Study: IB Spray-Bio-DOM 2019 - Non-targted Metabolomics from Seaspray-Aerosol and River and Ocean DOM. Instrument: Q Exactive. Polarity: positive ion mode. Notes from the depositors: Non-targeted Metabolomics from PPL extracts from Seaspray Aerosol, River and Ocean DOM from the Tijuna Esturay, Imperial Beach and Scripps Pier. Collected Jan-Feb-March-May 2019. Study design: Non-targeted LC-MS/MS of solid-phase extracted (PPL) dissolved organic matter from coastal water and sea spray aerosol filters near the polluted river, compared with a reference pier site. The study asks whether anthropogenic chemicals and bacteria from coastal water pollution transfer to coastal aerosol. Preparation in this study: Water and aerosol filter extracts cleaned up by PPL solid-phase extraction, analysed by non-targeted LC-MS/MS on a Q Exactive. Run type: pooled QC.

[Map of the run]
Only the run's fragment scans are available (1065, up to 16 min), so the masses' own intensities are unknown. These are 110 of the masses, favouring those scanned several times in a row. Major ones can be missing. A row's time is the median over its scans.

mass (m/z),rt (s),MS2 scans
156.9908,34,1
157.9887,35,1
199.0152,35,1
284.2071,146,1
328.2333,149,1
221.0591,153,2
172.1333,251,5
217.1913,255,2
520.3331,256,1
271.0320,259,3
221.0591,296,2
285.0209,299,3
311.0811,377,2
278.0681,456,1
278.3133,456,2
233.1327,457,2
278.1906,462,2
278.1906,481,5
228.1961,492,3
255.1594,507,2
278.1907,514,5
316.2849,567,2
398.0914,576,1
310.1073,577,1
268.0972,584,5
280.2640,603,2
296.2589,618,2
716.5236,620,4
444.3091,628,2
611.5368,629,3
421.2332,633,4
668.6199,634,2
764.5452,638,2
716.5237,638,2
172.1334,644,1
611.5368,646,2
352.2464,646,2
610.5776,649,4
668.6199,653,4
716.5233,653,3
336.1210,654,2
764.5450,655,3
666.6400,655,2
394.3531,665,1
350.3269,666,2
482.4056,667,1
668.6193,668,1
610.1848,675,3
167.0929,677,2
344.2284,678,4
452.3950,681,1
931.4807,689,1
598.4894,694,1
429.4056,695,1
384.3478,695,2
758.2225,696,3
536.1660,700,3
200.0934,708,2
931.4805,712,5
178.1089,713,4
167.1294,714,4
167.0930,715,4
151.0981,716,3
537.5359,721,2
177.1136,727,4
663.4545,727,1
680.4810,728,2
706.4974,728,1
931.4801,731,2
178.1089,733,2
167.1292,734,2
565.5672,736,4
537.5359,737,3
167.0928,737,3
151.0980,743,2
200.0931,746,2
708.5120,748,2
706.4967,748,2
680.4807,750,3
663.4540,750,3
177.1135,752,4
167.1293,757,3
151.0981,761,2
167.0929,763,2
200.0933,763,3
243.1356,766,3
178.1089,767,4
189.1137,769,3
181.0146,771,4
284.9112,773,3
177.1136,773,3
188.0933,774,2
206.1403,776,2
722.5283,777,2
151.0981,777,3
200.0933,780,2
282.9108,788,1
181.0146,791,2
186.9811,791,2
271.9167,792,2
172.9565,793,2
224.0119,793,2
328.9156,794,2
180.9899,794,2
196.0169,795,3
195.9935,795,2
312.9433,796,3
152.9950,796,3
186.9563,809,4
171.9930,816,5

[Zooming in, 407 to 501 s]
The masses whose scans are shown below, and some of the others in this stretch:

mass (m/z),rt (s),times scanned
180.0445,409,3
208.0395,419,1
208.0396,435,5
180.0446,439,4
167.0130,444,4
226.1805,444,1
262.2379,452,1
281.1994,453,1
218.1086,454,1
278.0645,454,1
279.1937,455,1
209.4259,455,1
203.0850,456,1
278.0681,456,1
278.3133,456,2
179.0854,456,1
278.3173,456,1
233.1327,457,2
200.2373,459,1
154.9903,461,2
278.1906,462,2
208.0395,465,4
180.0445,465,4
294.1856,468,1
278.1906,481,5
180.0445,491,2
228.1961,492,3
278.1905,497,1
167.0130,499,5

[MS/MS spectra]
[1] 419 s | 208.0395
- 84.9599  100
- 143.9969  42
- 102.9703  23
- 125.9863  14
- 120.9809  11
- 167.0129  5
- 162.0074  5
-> Reads as calcium adduct ion (CaC7H10N3O2+).

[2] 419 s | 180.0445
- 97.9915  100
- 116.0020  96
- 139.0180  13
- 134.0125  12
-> Reads as calcium adduct ion (CaC6H10N3O+).

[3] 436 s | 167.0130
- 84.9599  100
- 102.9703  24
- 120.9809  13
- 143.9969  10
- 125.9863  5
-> Likely inorganic or metal-containing ion.

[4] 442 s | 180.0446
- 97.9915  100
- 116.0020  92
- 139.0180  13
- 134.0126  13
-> Reads as calcium adduct ion (CaC6H10N3O+).

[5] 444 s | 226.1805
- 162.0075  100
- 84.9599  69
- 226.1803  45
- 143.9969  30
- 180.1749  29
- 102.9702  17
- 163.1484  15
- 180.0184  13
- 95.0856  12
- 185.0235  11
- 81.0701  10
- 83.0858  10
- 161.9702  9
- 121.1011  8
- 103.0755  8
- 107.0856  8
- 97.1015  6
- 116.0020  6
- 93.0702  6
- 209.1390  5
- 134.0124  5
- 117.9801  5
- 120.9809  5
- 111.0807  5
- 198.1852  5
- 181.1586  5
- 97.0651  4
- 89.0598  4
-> Tentative composition C13H24NO2+. Much of the strong signal is not assigned to this ion.

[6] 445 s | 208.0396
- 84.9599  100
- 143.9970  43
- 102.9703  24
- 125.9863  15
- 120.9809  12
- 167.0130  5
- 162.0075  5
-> Reads as calcium adduct ion (CaC7H10N3O2+).

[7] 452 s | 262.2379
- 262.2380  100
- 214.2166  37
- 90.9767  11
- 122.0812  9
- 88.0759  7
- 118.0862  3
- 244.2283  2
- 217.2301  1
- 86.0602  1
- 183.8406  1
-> Tentative composition C14H32NO3+.
Candidates for C14H32NO3 [M]+, with the chance of each:
- CCCCCCCCCC[N+](O)(CCO)CCO (in silico) (14%)
- something else (86%)
Fragment ions:
- m/z 88.0759 C4H10NO+
- m/z 118.0862 C5H12NO2+
- m/z 122.0812 C4H12NO3+
- m/z 214.2166 C13H28NO+
- m/z 244.2283 C14H30NO2+
- m/z 262.2380 C14H32NO3+ precursor

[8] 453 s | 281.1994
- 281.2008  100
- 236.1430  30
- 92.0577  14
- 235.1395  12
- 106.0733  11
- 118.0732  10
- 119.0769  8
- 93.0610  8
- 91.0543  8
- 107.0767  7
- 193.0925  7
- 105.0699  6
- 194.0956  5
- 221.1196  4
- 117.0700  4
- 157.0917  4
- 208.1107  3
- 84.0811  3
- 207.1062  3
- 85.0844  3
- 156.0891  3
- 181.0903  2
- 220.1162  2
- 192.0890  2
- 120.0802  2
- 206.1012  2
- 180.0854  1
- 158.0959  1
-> By mass alone: 117.0700 C9H9+, 105.0699 C8H9+, 91.0543 C7H7+, 84.0811 C5H10N+. Commonly read as 91.0543 (benzyl or tropylium), though other structures fit.

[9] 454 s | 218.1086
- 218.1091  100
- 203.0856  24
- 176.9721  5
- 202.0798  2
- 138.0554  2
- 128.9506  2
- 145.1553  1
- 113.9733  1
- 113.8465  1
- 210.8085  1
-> Ion C12H13FN3+, likely [M+H]+ of C12H12FN3; structure open. A better scan would help confirm this.
Fragment ions:
- m/z 203.0856 C11H10FN3+•
- m/z 218.1091 C12H13FN3+ precursor

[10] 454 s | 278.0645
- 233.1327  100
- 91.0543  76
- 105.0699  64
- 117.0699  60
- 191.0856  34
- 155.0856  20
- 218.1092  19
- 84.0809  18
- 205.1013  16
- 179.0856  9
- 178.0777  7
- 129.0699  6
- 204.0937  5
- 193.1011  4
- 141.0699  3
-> By mass alone: 117.0699 C9H9+, 105.0699 C8H9+, 91.0543 C7H7+, 84.0809 C5H10N+. Commonly read as 91.0543 (benzyl or tropylium), 84.0809 (lysine or pipecolate immonium), though other structures fit.

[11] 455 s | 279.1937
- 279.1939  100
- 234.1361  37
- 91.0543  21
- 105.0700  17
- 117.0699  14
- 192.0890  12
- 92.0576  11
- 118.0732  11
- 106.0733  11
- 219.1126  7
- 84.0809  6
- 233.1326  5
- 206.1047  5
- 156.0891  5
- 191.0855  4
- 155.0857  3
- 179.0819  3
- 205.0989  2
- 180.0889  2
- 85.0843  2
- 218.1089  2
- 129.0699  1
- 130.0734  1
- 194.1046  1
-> Tentative composition C20H24N+. The selected precursor is its M+1 isotope peak.

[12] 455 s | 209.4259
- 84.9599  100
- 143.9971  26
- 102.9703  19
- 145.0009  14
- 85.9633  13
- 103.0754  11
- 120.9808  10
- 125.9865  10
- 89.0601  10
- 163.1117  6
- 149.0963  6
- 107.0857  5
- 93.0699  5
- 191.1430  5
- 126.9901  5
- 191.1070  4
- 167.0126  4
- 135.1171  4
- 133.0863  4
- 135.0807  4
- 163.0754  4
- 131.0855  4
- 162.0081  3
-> No annotation.

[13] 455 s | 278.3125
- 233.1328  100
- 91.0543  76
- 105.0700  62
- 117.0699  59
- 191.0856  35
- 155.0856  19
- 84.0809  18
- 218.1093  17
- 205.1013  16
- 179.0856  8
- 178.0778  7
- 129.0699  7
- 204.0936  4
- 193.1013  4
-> No confident match or formula.

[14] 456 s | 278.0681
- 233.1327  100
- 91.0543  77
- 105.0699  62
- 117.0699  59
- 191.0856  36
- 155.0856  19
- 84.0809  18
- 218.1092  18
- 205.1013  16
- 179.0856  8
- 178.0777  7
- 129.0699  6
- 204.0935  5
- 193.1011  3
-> By mass alone: 129.0699 C10H9+, 117.0699 C9H9+, 105.0699 C8H9+, 91.0543 C7H7+, 84.0809 C5H10N+. Commonly read as 91.0543 (benzyl or tropylium), 84.0809 (lysine or pipecolate immonium), though other structures fit.

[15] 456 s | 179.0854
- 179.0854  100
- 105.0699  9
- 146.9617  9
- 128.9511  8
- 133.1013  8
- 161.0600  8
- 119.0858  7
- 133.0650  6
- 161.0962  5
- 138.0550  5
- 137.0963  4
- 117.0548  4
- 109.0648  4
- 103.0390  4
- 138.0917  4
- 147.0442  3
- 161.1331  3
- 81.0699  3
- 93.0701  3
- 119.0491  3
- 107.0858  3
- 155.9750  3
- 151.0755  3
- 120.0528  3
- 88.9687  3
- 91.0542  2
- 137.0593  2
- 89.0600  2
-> Tentative composition C14H11+. May be an in-source fragment.

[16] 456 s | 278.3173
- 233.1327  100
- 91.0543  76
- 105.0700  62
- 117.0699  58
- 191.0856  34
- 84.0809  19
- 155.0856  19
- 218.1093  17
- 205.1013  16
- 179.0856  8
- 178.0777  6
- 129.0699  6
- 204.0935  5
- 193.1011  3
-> No confident match or formula.

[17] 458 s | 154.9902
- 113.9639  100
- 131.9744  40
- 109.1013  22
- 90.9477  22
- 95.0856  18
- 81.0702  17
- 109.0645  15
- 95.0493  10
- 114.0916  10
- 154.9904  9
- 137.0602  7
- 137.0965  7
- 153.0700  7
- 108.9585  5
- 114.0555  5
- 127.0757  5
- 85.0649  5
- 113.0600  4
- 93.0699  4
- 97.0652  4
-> Reads as iron adduct ion (FeC4H7N2O+).

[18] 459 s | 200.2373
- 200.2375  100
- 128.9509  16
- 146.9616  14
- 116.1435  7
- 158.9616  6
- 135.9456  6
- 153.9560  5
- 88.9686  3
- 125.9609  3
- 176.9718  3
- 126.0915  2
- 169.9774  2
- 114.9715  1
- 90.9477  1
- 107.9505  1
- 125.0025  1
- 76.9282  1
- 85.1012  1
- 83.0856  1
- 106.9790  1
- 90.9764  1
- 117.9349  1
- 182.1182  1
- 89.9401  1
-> Tentative composition C13H30N+. The call may need more than this one scan.

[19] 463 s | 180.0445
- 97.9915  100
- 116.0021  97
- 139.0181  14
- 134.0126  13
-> Reads as calcium adduct ion (CaC6H10N3O+).

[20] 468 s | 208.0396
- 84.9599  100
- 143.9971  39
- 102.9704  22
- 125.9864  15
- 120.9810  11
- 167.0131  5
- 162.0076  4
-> Reads as calcium adduct ion (CaC7H10N3O2+).

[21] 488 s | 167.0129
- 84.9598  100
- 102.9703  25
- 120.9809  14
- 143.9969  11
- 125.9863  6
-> Likely inorganic or metal-containing ion.

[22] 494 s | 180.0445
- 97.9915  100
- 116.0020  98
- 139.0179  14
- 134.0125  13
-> Reads as calcium adduct ion (CaC6H10N3O+).

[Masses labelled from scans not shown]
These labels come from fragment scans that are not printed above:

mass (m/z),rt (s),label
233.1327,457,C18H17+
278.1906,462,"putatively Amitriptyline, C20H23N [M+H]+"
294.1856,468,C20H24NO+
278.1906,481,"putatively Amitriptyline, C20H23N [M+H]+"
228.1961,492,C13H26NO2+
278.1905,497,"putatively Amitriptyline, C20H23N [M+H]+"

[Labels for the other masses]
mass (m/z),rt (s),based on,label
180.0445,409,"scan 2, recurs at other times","probably a calcium adduct ion (perhaps background, or a peak's tail)"
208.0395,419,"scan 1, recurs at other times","probably a calcium adduct ion (perhaps background, or a peak's tail)"
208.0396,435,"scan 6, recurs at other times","probably a calcium adduct ion (perhaps background, or a peak's tail)"
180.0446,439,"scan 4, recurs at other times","probably a calcium adduct ion (perhaps background, or a peak's tail)"
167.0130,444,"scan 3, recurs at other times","probably an inorganic or metal-containing ion (perhaps background, or a peak's tail)"
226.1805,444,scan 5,tentatively C13H24NO2+ (the spectrum may be mixed)
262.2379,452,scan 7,tentatively C14H32NO3+
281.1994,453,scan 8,no label
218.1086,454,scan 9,probably C12H12FN3 [M+H]+
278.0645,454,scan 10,no label
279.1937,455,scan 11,perhaps an isotope peak of C20H24N+
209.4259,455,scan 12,no label
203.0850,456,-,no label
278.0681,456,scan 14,no label
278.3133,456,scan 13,no label
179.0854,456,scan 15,tentatively C14H11+
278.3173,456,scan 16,no label
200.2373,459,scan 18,tentatively C13H30N+
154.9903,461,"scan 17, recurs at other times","probably an iron adduct ion (perhaps background, or a peak's tail)"
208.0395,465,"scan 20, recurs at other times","probably a calcium adduct ion (perhaps background, or a peak's tail)"
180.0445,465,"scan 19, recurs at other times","probably a calcium adduct ion (perhaps background, or a peak's tail)"
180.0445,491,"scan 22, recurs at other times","probably a calcium adduct ion (perhaps background, or a peak's tail)"
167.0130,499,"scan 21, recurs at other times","probably an inorganic or metal-containing ion (perhaps background, or a peak's tail)"